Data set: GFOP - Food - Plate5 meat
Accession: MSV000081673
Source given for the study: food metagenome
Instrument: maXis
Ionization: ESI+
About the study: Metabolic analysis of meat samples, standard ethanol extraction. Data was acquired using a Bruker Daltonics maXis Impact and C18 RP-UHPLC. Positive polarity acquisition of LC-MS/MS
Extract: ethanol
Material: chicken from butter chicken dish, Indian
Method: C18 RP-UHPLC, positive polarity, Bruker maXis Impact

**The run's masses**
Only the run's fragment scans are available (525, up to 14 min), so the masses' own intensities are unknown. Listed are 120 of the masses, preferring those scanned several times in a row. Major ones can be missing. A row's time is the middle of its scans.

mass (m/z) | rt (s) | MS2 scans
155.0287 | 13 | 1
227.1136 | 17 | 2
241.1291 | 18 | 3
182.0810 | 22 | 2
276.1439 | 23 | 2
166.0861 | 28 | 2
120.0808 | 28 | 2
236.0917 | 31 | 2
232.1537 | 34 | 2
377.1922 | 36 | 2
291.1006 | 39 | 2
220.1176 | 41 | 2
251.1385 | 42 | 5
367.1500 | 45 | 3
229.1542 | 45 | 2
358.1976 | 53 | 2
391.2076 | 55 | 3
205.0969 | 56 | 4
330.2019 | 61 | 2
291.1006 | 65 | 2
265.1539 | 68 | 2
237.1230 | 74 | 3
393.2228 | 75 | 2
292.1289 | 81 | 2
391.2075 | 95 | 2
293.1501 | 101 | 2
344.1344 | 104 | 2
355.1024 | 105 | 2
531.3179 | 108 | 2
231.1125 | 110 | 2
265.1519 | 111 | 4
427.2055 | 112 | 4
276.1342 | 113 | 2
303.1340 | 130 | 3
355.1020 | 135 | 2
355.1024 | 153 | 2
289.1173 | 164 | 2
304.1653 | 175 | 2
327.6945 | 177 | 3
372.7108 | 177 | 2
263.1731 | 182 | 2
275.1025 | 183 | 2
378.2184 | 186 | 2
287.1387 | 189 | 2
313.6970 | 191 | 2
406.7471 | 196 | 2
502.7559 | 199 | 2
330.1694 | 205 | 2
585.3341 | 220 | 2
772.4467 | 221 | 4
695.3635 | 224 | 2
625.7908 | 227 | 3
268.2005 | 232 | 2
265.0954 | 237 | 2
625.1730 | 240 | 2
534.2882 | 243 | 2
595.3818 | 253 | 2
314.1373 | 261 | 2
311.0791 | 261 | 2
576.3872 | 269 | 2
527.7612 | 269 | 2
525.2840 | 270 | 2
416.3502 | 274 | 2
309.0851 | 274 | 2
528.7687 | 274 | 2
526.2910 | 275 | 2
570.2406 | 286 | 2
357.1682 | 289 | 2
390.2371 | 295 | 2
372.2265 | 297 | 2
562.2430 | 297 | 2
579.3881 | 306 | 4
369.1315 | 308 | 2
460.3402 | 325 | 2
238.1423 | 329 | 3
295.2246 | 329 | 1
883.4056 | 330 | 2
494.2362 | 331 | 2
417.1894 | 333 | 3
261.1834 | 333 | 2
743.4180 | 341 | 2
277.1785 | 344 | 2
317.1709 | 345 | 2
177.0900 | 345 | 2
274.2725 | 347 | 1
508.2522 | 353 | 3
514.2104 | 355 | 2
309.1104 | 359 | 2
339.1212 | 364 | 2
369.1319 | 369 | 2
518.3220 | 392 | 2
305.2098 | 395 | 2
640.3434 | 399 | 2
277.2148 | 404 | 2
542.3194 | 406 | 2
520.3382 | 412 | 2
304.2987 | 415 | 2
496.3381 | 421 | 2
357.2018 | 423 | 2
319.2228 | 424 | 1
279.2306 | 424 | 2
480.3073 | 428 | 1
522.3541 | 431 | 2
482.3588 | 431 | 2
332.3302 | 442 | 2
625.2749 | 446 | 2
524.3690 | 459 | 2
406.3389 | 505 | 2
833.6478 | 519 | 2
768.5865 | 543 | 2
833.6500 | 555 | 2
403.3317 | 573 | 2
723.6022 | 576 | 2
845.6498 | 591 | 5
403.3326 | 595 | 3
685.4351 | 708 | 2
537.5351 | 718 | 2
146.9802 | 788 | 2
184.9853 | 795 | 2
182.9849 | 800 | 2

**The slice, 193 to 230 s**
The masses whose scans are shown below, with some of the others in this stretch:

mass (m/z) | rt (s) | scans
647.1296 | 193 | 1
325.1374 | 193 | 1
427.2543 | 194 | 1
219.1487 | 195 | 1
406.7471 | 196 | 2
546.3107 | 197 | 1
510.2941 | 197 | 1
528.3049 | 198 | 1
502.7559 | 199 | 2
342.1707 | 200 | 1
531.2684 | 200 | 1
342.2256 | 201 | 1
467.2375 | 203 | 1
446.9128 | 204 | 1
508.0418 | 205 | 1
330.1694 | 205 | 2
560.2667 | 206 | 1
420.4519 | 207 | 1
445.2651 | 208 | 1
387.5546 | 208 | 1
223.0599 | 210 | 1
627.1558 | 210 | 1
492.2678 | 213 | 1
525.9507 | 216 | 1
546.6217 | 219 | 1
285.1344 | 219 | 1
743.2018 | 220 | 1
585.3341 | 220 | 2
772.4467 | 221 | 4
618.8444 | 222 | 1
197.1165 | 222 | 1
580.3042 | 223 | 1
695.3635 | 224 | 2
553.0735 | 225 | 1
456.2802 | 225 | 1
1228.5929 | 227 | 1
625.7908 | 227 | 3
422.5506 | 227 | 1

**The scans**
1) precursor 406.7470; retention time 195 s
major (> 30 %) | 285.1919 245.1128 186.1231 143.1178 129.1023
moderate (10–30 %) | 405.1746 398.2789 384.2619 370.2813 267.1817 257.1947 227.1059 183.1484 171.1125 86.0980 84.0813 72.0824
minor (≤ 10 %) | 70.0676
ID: Small ions: 84.0813 C5H10N+. Commonly read as 84.0813 (lysine or pipecolate immonium), though other structures fit.

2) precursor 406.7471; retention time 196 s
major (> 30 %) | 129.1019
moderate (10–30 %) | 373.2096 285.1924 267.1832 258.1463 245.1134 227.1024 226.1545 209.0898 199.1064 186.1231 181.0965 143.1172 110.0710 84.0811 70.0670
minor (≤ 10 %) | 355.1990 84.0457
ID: Small ions: 84.0811 C5H10N+. Commonly read as 84.0811 (lysine or pipecolate immonium), though other structures fit.

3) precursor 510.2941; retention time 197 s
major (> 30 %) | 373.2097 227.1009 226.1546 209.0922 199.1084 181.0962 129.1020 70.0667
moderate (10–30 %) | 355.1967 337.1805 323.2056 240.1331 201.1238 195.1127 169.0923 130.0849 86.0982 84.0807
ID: Small ions: 84.0807 C5H10N+. Commonly read as 84.0807 (lysine or pipecolate immonium), though other structures fit.

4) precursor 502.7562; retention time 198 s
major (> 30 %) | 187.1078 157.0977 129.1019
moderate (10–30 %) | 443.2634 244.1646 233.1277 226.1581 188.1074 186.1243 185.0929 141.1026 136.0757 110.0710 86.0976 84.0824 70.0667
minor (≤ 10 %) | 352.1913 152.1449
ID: Small ions: 141.1026 C7H13N2O+.

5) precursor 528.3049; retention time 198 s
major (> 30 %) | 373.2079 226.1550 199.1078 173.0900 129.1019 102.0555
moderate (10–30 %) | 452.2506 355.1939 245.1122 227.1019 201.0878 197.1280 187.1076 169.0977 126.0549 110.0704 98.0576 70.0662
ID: Ion formula probably C24H42N5O8+. Another ion of the same compound would help confirm this. (p = 0.64).
Annotated peaks:
70.0662: C4H8N+
102.0555: C4H8NO2+
110.0704: C5H8N3+
126.0549: C6H8NO2+
129.1019: C6H13N2O+
169.0977: C8H13N2O2+
187.1076: C8H15N2O3+
197.1280: C10H17N2O2+
199.1078: C9H15N2O3+
201.0878: C8H13N2O4+
226.1550: C11H20N3O2+
227.1019: C10H15N2O4+
245.1122: C10H17N2O5+
373.2079: C16H29N4O6+
452.2506: C21H34N5O6+ (C3H8O2 lost)

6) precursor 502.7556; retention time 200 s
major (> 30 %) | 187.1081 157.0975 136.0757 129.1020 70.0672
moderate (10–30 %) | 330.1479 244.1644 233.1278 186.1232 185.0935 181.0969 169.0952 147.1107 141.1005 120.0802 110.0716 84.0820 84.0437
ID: Small ions: 120.0802 C8H10N+, 84.0437 C4H6NO+.

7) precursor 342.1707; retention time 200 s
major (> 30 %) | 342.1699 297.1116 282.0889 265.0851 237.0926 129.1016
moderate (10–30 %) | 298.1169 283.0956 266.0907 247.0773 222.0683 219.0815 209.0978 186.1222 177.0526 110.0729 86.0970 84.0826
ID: Composition C20H24NO4+; not identified further. (p = 1.00). Class: Aporphines.
Annotated peaks:
86.0970: C5H12N+
222.0683: C15H10O2+•
265.0851: C17H13O3+
282.0889: C17H14O4+•
283.0956: C17H15O4+ (C3H9N lost)
297.1116: C18H17O4+ (C2H7N lost)
342.1699: C20H24NO4+ precursor

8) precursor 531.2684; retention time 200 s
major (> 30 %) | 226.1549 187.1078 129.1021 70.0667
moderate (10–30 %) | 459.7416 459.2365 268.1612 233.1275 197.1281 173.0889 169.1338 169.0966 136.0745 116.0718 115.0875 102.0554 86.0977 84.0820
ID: Small ions: 115.0875 C5H11N2O+, 102.0554 C4H8NO2+.

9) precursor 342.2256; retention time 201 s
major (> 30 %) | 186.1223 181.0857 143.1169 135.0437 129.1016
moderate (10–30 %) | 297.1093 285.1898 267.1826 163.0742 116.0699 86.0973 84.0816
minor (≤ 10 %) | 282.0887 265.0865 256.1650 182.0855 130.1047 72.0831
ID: Ion formula probably C18H32NO5+. The call may need more than this one scan. Much of the strong signal is not assigned to this ion.

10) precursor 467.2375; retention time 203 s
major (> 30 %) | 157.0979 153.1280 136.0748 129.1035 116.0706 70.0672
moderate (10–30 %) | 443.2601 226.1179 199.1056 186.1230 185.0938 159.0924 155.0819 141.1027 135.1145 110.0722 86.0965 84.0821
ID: Small ions: 153.1280 C10H17O+, 141.1027 C7H13N2O+, 116.0706 C5H10NO2+, 86.0965 C5H12N+. Commonly read as 86.0965 (leucine or isoleucine immonium), though other structures fit.

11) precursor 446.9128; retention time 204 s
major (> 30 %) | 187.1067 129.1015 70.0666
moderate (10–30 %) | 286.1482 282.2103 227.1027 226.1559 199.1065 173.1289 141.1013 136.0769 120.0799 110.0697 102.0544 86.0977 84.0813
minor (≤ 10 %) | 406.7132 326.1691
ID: Small ions: 102.0544 C4H8NO2+, 84.0813 C5H10N+. Commonly read as 84.0813 (lysine or pipecolate immonium), though other structures fit.

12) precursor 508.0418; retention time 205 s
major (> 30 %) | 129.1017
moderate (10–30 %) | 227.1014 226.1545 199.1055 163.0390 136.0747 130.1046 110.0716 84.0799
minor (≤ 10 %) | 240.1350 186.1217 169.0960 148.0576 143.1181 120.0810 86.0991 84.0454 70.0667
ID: Small ions: 143.1181 C7H15N2O+, 120.0810 C8H10N+, 84.0799 C5H10N+, 84.0454 C4H6NO+.

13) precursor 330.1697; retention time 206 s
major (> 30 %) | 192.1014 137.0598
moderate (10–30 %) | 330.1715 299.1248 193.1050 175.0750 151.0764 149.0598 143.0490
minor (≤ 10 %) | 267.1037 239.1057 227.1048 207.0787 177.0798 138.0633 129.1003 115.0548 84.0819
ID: C19H23NO4, [M+H]+: Reticuline or an isomer (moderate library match). COc1ccc(CC2c3cc(O)c(OC)cc3CCN2C)cc1O. (Organoheterocyclic compounds / Isoquinolines and derivatives).
Annotated peaks:
115.0548: C9H7+
137.0598: C8H9O2+
143.0490: C10H7O+
149.0598: C9H9O2+
175.0750: C11H11O2+
192.1014: C11H14NO2+
227.1048: C15H15O2+
239.1057: C16H15O2+ (C3H9NO2 lost)
299.1248: C18H19O4+ (CH5N lost)
330.1715: C19H24NO4+ precursor

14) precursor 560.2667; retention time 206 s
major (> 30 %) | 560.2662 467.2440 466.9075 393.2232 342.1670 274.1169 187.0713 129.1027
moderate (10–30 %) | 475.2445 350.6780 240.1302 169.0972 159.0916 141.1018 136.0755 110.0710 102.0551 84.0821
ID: [M+H]+ of C27H37N5O8; a weak lead is CC(N)C(=O)N1CCCC1C(=O)NC(Cc1ccccc1)C(=O)N1CCCC1C(=O)NC(CCC(=O)O)C(=O)O or something close to it. This scan alone may not settle the call. (p = 0.56).
Annotated peaks:
102.0551: C4H8NO2+
110.0710: C5H8N3+
129.1027: C6H13N2O+
136.0755: C8H10NO+
141.1018: C7H13N2O+
159.0916: C10H11N2+
169.0972: C8H13N2O2+
187.0713: C7H11N2O4+
240.1302: C6H18N5O5+
274.1169: C14H16N3O3+
467.2440: C26H33N3O5+•
475.2445: C25H35N2O7+ (C2H3N3O lost)
560.2662: C27H38N5O8+ precursor

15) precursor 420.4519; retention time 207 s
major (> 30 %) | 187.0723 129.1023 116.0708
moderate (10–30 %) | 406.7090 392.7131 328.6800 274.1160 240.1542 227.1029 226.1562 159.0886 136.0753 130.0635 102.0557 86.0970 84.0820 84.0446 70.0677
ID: Small ions: 116.0708 C5H10NO2+, 102.0557 C4H8NO2+, 86.0970 C5H12N+, 84.0446 C4H6NO+. Commonly read as 86.0970 (leucine or isoleucine immonium), 84.0446 (glutamate or glutamine fragment), though other structures fit.

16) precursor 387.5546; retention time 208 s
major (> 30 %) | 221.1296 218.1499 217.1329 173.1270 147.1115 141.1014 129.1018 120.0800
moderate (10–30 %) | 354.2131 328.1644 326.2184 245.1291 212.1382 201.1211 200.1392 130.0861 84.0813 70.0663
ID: Small ions: 147.1115 C6H15N2O2+, 120.0800 C8H10N+, 84.0813 C5H10N+. Commonly read as 120.0800 (phenylalanine immonium), 84.0813 (lysine or pipecolate immonium), though other structures fit.

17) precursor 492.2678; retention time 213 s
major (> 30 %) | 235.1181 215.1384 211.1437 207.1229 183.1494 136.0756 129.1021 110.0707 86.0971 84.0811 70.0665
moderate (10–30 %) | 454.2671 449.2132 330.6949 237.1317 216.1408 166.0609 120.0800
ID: Small ions: 120.0800 C8H10N+, 86.0971 C5H12N+, 84.0811 C5H10N+. Commonly read as 120.0800 (phenylalanine immonium), 86.0971 (leucine or isoleucine immonium), 84.0811 (lysine or pipecolate immonium), though other structures fit.

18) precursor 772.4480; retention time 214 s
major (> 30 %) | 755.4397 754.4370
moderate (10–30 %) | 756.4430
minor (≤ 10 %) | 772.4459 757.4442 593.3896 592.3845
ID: Ion C39H66NO14+, likely [M+H]+ of C39H65NO14; structure open. (p = 0.77).
Annotated peaks:
592.3845: C33H54NO8+
754.4370: C39H64NO13+ (H2O lost)
772.4459: C39H66NO14+ precursor

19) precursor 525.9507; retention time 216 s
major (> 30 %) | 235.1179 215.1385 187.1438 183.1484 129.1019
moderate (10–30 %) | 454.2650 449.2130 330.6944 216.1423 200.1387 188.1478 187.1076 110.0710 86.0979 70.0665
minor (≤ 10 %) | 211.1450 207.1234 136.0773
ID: No confident match or formula.

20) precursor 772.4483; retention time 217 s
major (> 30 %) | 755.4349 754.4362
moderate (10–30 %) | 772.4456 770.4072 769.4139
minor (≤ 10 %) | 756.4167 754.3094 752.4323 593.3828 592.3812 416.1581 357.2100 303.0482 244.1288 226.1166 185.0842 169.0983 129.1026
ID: Ion C39H66NO14+, likely [M+H]+ of C39H65NO14; structure open. This scan alone may not settle the call. (p = 0.72).
Annotated peaks:
303.0482: C15H11O7+
357.2100: C15H33O9+
592.3812: C33H54NO8+
593.3828: C37H53O6+
754.4362: C39H64NO13+ (H2O lost)
756.4167: C38H62NO14+ (CH4 lost)
772.4456: C39H66NO14+ precursor

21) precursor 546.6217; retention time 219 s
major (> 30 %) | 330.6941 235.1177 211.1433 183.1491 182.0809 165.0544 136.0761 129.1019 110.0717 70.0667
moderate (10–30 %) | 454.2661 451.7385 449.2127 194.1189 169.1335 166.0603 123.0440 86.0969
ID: Small ions: 136.0761 C8H10NO+, 86.0969 C5H12N+. Commonly read as 136.0761 (tyrosine immonium), 86.0969 (leucine or isoleucine immonium), though other structures fit.

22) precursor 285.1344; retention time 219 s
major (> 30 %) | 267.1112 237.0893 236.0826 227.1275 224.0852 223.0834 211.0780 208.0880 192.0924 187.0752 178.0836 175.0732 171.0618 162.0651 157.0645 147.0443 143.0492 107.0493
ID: Reads as calcium adduct ion (CaC11H26O4Na+). (p = 0.55)

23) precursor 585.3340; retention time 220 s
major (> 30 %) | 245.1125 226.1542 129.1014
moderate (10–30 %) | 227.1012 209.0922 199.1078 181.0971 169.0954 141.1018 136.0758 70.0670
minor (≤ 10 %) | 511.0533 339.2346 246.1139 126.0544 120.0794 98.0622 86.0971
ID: Small ions: 86.0971 C5H12N+.

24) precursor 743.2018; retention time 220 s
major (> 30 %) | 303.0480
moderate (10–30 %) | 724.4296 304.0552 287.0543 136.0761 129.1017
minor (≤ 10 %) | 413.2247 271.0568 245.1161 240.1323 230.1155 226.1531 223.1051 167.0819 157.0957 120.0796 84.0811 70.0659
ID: Small ions: 136.0761 C8H10NO+, 84.0811 C5H10N+, 70.0659 C4H8N+.

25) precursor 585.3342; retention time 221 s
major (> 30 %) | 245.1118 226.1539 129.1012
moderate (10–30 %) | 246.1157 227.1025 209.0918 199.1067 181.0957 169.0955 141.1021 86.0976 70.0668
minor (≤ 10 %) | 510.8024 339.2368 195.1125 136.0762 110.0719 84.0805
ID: Small ions: 136.0762 C8H10NO+, 84.0805 C5H10N+.

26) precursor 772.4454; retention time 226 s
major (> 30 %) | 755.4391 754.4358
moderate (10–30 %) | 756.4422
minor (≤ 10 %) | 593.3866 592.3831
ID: Ion C39H66NO14+, likely [M+H]+ of C39H65NO14; structure open. (p = 0.77).
Annotated peaks:
592.3831: C33H54NO8+
754.4358: C39H64NO13+ (H2O lost)

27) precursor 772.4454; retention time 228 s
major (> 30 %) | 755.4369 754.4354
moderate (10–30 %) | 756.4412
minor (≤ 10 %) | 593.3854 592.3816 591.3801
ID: Ion C39H66NO14+, likely [M+H]+ of C39H65NO14; structure open. (p = 0.77).
Annotated peaks:
592.3816: C33H54NO8+
754.4354: C39H64NO13+ (H2O lost)

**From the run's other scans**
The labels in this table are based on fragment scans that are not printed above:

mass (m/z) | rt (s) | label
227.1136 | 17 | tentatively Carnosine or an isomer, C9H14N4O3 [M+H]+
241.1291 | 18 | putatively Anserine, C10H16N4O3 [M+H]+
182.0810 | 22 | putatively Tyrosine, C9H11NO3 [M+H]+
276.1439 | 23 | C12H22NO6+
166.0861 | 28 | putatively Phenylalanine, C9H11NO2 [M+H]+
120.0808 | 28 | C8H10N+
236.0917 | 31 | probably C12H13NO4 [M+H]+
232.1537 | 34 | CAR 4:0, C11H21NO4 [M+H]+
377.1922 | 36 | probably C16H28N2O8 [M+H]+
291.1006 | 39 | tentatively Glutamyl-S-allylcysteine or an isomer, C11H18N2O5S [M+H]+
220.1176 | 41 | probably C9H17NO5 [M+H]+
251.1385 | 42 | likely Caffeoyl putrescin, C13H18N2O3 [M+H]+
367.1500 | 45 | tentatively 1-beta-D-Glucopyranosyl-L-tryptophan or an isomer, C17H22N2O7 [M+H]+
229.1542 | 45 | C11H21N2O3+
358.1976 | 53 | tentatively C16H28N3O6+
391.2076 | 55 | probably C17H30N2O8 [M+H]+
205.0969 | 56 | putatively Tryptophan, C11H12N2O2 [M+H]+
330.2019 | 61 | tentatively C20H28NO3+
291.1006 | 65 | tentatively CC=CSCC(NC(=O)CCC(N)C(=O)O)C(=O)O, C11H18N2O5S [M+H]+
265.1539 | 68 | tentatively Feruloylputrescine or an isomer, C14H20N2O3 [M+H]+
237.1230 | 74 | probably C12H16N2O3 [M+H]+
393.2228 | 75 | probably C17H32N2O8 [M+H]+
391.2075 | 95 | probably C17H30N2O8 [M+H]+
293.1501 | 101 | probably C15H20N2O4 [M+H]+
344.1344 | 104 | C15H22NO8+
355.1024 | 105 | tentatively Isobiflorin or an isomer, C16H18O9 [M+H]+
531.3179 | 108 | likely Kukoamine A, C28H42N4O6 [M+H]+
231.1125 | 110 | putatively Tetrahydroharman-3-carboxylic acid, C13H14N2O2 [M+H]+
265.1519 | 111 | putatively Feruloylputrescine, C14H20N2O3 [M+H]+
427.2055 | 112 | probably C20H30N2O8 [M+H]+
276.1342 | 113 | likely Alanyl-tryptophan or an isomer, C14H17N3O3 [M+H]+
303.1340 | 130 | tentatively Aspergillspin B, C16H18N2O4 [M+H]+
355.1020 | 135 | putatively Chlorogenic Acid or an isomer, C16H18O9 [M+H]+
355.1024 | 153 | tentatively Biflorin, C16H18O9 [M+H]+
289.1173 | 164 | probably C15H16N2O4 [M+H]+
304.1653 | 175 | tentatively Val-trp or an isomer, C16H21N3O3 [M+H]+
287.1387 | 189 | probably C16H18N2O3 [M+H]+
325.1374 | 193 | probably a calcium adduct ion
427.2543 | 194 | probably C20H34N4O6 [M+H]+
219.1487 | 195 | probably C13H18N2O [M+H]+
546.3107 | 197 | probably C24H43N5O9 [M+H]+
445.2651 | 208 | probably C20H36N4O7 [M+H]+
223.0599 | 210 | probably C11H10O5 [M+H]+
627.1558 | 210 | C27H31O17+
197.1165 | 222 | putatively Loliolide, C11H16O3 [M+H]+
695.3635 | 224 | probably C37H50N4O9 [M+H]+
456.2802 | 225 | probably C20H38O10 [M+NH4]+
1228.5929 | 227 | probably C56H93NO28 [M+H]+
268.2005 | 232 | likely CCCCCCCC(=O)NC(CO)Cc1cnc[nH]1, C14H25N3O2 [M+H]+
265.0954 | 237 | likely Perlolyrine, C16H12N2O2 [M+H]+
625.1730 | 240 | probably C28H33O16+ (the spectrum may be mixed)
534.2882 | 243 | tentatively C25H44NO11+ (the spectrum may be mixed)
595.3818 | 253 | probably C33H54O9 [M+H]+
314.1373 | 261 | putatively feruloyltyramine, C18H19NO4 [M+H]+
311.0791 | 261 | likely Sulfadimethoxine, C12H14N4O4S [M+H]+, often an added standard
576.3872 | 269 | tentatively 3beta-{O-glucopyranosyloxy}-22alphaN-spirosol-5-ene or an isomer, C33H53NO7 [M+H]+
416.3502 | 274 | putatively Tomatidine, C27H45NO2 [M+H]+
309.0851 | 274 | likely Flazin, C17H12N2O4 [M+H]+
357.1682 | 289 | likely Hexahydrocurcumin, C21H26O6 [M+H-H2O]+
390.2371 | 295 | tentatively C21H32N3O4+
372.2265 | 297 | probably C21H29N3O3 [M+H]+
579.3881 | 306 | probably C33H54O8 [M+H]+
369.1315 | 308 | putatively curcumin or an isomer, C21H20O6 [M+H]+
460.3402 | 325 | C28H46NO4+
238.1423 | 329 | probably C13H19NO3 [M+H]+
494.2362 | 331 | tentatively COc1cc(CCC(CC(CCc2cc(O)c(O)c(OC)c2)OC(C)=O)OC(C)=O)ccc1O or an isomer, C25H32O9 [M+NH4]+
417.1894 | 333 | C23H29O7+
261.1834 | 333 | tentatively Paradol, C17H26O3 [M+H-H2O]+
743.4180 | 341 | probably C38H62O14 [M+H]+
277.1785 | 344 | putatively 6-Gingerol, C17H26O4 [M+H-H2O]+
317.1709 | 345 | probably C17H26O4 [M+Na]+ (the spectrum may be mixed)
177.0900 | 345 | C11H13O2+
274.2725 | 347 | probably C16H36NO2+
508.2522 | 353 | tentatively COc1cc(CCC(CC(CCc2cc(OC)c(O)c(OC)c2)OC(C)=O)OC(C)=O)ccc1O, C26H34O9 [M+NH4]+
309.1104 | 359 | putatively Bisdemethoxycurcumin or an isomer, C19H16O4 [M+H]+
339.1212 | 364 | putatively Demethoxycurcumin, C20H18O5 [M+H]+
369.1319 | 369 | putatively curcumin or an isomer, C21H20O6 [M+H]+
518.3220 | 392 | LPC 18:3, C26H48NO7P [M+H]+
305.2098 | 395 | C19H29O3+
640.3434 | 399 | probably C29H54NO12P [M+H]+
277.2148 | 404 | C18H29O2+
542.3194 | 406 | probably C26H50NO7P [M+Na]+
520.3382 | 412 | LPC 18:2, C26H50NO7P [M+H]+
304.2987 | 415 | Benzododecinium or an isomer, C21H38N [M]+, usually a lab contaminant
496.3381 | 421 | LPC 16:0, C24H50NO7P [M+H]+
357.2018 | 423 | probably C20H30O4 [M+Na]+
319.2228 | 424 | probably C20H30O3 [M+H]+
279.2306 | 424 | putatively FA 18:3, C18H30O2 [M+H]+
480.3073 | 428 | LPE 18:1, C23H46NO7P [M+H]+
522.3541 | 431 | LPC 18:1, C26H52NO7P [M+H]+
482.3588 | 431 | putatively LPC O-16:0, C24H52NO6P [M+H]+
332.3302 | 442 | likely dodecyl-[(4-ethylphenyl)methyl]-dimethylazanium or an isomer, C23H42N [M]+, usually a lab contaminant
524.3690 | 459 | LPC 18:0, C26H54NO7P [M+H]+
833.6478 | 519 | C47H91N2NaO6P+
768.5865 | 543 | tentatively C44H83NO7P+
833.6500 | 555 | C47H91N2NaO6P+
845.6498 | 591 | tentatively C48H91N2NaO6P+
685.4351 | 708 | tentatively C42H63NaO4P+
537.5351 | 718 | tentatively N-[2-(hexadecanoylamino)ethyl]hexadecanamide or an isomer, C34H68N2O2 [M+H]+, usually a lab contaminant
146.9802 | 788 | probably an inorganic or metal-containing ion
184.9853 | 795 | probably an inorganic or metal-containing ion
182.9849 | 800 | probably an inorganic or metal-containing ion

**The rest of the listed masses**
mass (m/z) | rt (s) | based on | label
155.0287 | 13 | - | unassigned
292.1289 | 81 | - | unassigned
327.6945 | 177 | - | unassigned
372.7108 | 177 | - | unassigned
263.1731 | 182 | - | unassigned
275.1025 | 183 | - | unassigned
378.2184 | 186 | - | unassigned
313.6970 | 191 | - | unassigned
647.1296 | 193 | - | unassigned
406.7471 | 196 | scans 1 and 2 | unassigned
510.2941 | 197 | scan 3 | unassigned
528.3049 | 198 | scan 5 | tentatively C24H42N5O8+
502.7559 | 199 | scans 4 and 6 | unassigned
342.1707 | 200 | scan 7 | C20H24NO4+
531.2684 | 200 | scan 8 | unassigned
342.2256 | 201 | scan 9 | tentatively C18H32NO5+ (the spectrum may be mixed)
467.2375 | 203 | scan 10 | unassigned
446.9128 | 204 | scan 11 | unassigned
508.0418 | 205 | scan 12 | unassigned
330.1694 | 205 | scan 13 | tentatively Reticuline or an isomer, C19H23NO4 [M+H]+
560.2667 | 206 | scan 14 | tentatively CC(N)C(=O)N1CCCC1C(=O)NC(Cc1ccccc1)C(=O)N1CCCC1C(=O)NC(CCC(=O)O)C(=O)O or an isomer, C27H37N5O8 [M+H]+
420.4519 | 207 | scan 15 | unassigned
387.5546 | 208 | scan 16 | unassigned
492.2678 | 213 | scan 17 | unassigned
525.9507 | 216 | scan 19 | unassigned
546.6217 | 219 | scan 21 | unassigned
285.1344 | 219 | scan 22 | probably a calcium adduct ion
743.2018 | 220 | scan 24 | unassigned
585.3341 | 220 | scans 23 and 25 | unassigned
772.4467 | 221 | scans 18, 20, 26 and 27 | probably C39H65NO14 [M+H]+
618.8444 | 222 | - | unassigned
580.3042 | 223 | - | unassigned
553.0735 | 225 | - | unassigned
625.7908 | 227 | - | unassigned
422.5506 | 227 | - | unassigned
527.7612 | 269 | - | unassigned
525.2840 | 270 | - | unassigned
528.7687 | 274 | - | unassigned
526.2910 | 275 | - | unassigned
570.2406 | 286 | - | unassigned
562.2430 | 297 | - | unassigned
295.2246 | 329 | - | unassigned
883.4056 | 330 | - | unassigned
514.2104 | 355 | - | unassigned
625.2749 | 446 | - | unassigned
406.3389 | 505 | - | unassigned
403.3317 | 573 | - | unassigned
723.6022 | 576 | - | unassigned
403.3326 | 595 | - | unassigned